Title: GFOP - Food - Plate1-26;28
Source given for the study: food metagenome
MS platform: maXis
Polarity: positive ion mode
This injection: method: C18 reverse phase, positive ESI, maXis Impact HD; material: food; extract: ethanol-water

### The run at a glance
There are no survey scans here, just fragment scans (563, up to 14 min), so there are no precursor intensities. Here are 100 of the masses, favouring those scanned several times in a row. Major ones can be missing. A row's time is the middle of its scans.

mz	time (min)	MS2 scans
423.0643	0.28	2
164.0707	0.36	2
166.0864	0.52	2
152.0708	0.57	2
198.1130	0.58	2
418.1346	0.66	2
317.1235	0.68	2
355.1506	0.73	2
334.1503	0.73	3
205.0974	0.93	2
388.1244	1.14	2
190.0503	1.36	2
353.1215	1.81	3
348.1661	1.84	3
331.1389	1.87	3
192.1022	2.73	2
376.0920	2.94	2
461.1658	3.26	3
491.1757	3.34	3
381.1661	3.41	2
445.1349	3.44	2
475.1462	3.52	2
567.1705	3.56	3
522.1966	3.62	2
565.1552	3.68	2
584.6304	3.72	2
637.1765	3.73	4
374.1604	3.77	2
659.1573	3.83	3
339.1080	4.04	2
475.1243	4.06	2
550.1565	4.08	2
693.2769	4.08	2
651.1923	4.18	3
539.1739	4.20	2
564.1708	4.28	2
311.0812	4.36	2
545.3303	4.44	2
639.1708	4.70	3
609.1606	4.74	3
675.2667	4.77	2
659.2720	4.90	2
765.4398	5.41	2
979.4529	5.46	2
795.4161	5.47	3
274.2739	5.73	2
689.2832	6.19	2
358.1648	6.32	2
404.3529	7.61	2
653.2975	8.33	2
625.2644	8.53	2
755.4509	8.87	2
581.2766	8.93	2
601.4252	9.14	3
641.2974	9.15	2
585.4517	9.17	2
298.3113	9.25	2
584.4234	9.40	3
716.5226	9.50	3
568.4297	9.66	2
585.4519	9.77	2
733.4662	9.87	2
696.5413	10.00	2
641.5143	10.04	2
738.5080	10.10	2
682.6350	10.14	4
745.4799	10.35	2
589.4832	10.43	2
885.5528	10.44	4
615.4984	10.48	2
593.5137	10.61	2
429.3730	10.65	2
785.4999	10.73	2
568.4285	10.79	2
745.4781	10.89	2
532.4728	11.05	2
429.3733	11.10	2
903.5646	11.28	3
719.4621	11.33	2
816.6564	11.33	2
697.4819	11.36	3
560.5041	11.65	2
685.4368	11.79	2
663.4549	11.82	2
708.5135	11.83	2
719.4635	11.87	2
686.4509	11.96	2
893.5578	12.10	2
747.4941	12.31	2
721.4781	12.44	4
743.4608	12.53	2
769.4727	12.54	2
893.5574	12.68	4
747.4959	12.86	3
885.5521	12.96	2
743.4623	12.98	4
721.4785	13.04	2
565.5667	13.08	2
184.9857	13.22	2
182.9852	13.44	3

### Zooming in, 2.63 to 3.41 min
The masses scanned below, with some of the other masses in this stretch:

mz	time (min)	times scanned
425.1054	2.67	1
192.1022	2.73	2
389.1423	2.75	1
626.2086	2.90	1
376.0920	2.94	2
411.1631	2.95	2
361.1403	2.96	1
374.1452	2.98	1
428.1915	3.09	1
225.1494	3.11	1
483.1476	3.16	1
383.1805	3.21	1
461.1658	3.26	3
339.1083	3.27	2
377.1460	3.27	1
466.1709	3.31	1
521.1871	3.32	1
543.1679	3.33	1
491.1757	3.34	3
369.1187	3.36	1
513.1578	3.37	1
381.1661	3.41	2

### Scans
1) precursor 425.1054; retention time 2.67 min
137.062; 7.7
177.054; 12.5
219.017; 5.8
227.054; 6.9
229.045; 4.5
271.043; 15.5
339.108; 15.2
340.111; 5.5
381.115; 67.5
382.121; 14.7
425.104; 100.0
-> Ion C17H22NaO11+, likely [M+Na]+ of C17H22O11; structure open.
Annotated peaks: 177.054 C10H9O3+; 271.043 C9H12NaO8+ (loss of C8H10O3); 339.108 C16H19O8+ (loss of CH3NaO3); 381.115 C16H22NaO9+ (loss of CO2); 425.104 C17H22NaO11+ precursor
Structure candidates for C17H22O11 [M+Na]+, most likely first: O=C(O)CC(=O)OCC1OC(Oc2ccc(CCO)cc2O)C(O)C(O)C1O (in silico) 11%; O=C(O)CC(=O)OCC1OC(Oc2cc(CCO)ccc2O)C(O)C(O)C1O (in silico) 3%; other 86%

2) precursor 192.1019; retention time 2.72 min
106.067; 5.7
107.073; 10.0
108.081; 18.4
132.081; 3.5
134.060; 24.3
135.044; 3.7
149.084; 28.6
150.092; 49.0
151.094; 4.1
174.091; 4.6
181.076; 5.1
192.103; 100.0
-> The ion is C11H14NO2+. Class: Pyridines and derivatives.
Annotated peaks: 107.073 C7H9N+•; 108.081 C7H10N+ (loss of C4H4O2); 132.081 C9H10N+ (loss of C2H4O2); 134.060 C8H8NO+ (loss of C3H6O); 135.044 C8H7O2+ (loss of C3H7N); 149.084 C9H11NO+•; 150.092 C9H12NO+ (loss of C2H2O); 174.091 C11H12NO+ (loss of H2O); 192.103 C11H14NO2+ precursor

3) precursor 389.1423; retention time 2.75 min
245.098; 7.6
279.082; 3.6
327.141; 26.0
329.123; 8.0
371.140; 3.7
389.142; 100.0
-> Ion C15H26NaO10+, likely [M+Na]+ of C15H26O10; structure open. A better scan would help confirm this.
Annotated peaks: 327.141 C14H24NaO7+ (loss of CH2O3); 329.123 C15H21O8+; 389.142 C15H26NaO10+ precursor
Structure candidates for C15H26O10 [M+Na]+, most likely first: CC(C)OC1OC(COC(=O)CC(C)(O)CC(=O)O)C(O)C(O)C1O 34%; CC(C)OC1OC(CO)C(OC(=O)CC(C)(O)CC(=O)O)C(O)C1O 9%; other 57%

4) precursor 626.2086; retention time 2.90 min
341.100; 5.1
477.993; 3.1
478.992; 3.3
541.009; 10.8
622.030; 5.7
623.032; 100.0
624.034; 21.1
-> Best ion formula, uncertain: C28H36NO15+. Another ion of the same compound would help confirm this. Much of the strong signal is not assigned to this ion.

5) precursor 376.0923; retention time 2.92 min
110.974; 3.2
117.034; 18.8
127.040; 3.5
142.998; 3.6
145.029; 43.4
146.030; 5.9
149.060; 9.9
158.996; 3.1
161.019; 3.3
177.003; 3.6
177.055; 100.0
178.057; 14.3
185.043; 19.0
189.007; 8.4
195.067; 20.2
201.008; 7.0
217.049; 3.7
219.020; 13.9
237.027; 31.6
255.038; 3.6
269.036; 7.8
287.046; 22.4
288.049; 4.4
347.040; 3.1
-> Unassigned.

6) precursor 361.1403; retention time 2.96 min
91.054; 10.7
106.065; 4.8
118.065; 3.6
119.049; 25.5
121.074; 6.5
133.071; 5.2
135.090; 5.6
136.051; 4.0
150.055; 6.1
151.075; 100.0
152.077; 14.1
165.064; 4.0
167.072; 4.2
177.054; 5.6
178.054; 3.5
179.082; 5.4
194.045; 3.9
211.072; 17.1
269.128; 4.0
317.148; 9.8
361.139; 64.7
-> Ion C18H21N2O6+, likely [M+H]+ of C18H20N2O6; structure open. Class: Phenols.
Annotated peaks: 91.054 C7H7+; 106.065 C7H8N+; 119.049 C8H7O+; 150.055 C8H8NO2+; 151.075 C9H11O2+; 177.054 C10H9O3+ (loss of C8H12N2O3); 179.082 C9H11N2O2+ (loss of C9H10O4); 211.072 C9H11N2O4+ (loss of C9H10O2); 269.128 C16H17N2O2+ (loss of C2H4O4); 361.139 C18H21N2O6+ precursor
Structure candidates for C18H20N2O6 [M+H]+, most likely first: betaxanthin, COc1cc(CCNC=CC2=CC(C(=O)O)=NC(C(=O)O)C2)ccc1O 48%; other 52%

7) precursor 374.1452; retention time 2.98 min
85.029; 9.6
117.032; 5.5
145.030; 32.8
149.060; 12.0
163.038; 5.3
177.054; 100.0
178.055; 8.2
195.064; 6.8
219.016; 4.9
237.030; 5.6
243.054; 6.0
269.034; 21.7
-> Ion C16H24NO9+, likely [M+NH4]+ of C16H20O9; structure open. Another ion of the same compound would help confirm this.
Annotated peaks: 85.029 C4H5O2+; 149.060 C9H9O2+; 177.054 C10H9O3+ (loss of C6H15NO6); 195.064 C10H11O4+ (loss of C6H13NO5)

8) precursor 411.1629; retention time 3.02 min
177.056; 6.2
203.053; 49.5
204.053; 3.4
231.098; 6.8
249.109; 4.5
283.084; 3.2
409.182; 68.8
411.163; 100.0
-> Ion C18H28NaO9+, likely [M+Na]+ of C18H28O9; structure open.

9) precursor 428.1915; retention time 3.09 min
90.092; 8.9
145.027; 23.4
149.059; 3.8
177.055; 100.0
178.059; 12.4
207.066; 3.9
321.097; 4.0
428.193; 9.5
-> The ion is C20H30NO9+.
Annotated peaks: 90.092 C4H12NO+; 177.055 C10H9O3+; 428.193 C20H30NO9+ precursor

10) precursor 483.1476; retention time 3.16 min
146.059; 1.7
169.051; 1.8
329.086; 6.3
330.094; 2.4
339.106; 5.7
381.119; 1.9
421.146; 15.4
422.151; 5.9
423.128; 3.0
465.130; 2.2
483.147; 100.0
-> Best ion formula, uncertain: C20H28NaO12+. A better scan would help confirm this.
Annotated peaks: 329.086 C14H17O9+ (loss of C6H11NaO3); 330.094 C14H18O9+•; 339.106 C14H20NaO8+ (loss of C6H8O4); 381.119 C18H21O9+; 421.146 C19H26NaO9+ (loss of CH2O3); 423.128 C20H23O10+; 483.147 C20H28NaO12+ precursor
Structure candidates for C20H28O12 [M+Na]+, most likely first: Apiopaeonoside, COc1ccc(C(C)=O)c(OC2OC(COC3OCC(O)(CO)C3O)C(O)C(O)C2O)c1 7%; Paeonolide, COc1ccc(C(C)=O)c(OC2OC(COC3OCC(O)C(O)C3O)C(O)C(O)C2O)c1 3%; other 90%

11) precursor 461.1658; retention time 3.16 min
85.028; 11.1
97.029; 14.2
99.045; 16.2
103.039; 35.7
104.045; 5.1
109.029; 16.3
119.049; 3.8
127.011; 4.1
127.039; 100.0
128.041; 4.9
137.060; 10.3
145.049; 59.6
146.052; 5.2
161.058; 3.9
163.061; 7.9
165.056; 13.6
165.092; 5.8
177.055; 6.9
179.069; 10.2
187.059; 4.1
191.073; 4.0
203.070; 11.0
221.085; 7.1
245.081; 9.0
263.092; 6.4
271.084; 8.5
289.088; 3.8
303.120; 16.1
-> Ion C20H29O12+, likely [M+H]+ of C20H28O12; structure open.
Annotated peaks: 85.028 C4H5O2+; 97.029 C5H5O2+; 99.045 C5H7O2+; 103.039 C4H7O3+; 109.029 C6H5O2+; 127.039 C6H7O3+; 137.060 C8H9O2+; 145.049 C6H9O4+; 165.056 C9H9O3+; 177.055 C10H9O3+; 203.070 C12H11O3+; 245.081 C14H13O4+; 263.092 C14H15O5+ (loss of C6H14O7)
Structure candidates for C20H28O12 [M+H]+, most likely first: CC(O)(CC(=O)O)CC(=O)OCC1OC(OCCc2ccc(O)c(O)c2)C(O)C(O)C1O (in silico) 14%; COc1ccc(OC2OC(COC(=O)CC(C)(O)CC(=O)O)C(O)C(O)C2O)cc1OC 5%; other 81%

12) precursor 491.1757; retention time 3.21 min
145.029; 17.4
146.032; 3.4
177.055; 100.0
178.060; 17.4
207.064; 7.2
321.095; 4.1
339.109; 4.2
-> Ion C21H31O13+, likely [M+H]+ of C21H30O13; structure open. Class: Fatty Acyls.
Annotated peaks: 145.029 C9H5O2+; 177.055 C10H9O3+
Structure candidates for C21H30O13 [M+H]+, most likely first: COc1cc(C=CC(=O)OCC2OC(OCC(O)C(O)C(O)CO)C(O)C(O)C2O)ccc1O (in silico) 20%; other 80%

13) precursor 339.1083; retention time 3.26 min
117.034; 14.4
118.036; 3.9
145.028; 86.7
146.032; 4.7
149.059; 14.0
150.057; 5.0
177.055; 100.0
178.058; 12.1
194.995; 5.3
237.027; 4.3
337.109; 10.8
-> The ion is C16H19O8+. Class: Cinnamic acids and derivatives.
Annotated peaks: 117.034 C8H5O+; 145.028 C9H5O2+ (loss of C7H14O6); 177.055 C10H9O3+ (loss of C6H10O5)

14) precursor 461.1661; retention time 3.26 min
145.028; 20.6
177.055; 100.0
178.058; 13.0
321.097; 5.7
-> Ion C20H29O12+, likely [M+H]+ of C20H28O12; structure open.
Annotated peaks: 145.028 C9H5O2+; 177.055 C10H9O3+
Structure candidates for C20H28O12 [M+H]+, most likely first: COc1cc(C=CC(=O)OCC2OC(OCC(O)C(O)CO)C(O)C(O)C2O)ccc1O (in silico) 23%; other 77%

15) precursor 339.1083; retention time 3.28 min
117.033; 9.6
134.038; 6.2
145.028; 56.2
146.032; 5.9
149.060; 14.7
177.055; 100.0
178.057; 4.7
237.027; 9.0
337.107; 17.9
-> The ion is C16H19O8+. Class: Cinnamic acids and derivatives.
Annotated peaks: 117.033 C8H5O+; 145.028 C9H5O2+ (loss of C7H14O6); 149.060 C9H9O2+ (loss of C7H10O6); 177.055 C10H9O3+ (loss of C6H10O5)

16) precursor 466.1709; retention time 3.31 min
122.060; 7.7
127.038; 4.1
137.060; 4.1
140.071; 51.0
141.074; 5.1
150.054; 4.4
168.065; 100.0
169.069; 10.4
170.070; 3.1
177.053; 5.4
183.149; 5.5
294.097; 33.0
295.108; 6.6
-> Best ion formula, uncertain: C22H28NO10+.
Annotated peaks: 122.060 C7H8NO+; 127.038 C6H7O3+; 137.060 C8H9O2+; 140.071 C7H10NO2+; 150.054 C8H8NO2+; 168.065 C8H10NO3+; 294.097 C14H16NO6+ (loss of C8H12O4)
Structure candidates for C22H27NO10 [M+H]+, most likely first: CC(=O)OCC1OC(OC(C)=O)C(NC(=O)Cc2ccccc2)C(OC(C)=O)C1OC(C)=O 10%; CC(=O)NC1C(OC(=O)Cc2ccccc2)OC(COC(C)=O)C(OC(C)=O)C1OC(C)=O 9%; CC(=O)NC1C(Oc2ccccc2C(C)=O)OC(COC(C)=O)C(OC(C)=O)C1OC(C)=O 8%; CC(=O)NC1C(Oc2cccc(C(C)=O)c2)OC(COC(C)=O)C(OC(C)=O)C1OC(C)=O 5%; CC(=O)NC1C(OCc2ccc(C=O)cc2)OC(COC(C)=O)C(OC(C)=O)C1OC(C)=O 4%; other 64%

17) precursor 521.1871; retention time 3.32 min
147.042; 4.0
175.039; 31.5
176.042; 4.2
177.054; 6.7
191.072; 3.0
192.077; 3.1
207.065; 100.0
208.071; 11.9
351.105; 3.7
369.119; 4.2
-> Ion C22H33O14+, likely [M+H]+ of C22H32O14; structure open. Class: Fatty Acyls.
Annotated peaks: 175.039 C10H7O3+; 177.054 C10H9O3+; 207.065 C11H11O4+; 369.119 C17H21O9+ (loss of C5H12O5)
Structure candidates for C22H32O14 [M+H]+, most likely first: COc1cc(C=CC(=O)OCC2OC(OCC(O)C(O)C(O)CO)C(O)C(O)C2O)cc(OC)c1O (in silico) 21%; other 79%

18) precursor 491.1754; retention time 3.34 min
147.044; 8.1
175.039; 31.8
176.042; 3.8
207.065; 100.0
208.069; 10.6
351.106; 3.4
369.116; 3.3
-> Ion C21H31O13+, likely [M+H]+ of C21H30O13; structure open.
Annotated peaks: 147.044 C9H7O2+; 175.039 C10H7O3+; 207.065 C11H11O4+
Structure candidates for C21H30O13 [M+H]+, most likely first: COc1cc(C=CC(=O)OCC2OC(OCC(O)C(O)CO)C(O)C(O)C2O)cc(OC)c1O (in silico) 20%; other 80%

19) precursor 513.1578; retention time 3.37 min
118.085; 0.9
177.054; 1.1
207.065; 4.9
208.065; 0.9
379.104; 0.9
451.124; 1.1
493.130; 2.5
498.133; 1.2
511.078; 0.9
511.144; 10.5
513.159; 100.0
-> Comes out with scan 12, and the two masses fit one molecule, C21H30O13, as [M+H]+ there and [M+Na]+ here. So this ion is probably C21H30NaO13+.

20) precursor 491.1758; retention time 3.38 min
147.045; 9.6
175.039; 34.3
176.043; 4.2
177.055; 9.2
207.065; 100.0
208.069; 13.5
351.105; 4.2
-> Ion C21H31O13+, likely [M+H]+ of C21H30O13; structure open.
Annotated peaks: 147.045 C9H7O2+; 175.039 C10H7O3+; 177.055 C10H9O3+; 207.065 C11H11O4+
Structure candidates for C21H30O13 [M+H]+, most likely first: COc1cc(C=CC(=O)OCC2OC(OCC(O)C(O)CO)C(O)C(O)C2O)cc(OC)c1O (in silico) 20%; other 80%

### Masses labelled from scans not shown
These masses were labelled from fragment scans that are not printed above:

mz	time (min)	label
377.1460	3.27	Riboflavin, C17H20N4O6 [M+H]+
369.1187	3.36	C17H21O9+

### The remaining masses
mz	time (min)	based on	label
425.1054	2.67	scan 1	probably C17H22O11 [M+Na]+
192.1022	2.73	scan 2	C11H14NO2+
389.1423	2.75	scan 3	probably C15H26O10 [M+Na]+
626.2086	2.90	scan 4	tentatively C28H36NO15+ (the spectrum may be mixed)
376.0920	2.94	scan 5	unassigned
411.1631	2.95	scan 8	probably C18H28O9 [M+Na]+
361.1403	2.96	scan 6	probably C18H20N2O6 [M+H]+
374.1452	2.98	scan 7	probably C16H20O9 [M+NH4]+
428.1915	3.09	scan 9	C20H30NO9+
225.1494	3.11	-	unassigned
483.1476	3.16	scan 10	tentatively C20H28NaO12+
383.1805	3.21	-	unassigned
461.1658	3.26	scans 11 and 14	probably C20H28O12 [M+H]+
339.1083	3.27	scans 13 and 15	C16H19O8+
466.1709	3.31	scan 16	tentatively C22H28NO10+
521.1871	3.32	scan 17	probably C22H32O14 [M+H]+
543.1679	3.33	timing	probably [M+Na]+ of the molecule that gives 521.1871 (C22H32O14)
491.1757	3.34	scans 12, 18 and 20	probably C21H30O13 [M+H]+
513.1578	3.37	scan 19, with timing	probably [M+Na]+ of the molecule that gives 491.1757 (C21H30O13)
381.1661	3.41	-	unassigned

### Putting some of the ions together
- At 3.32 min, 2 masses probably come from one molecule, C22H32O14: 521.1871 [M+H]+ and 543.1679 [M+Na]+.
- At 3.34 min, 2 masses probably come from one molecule, C21H30O13: 491.1757 [M+H]+ and 513.1578 [M+Na]+.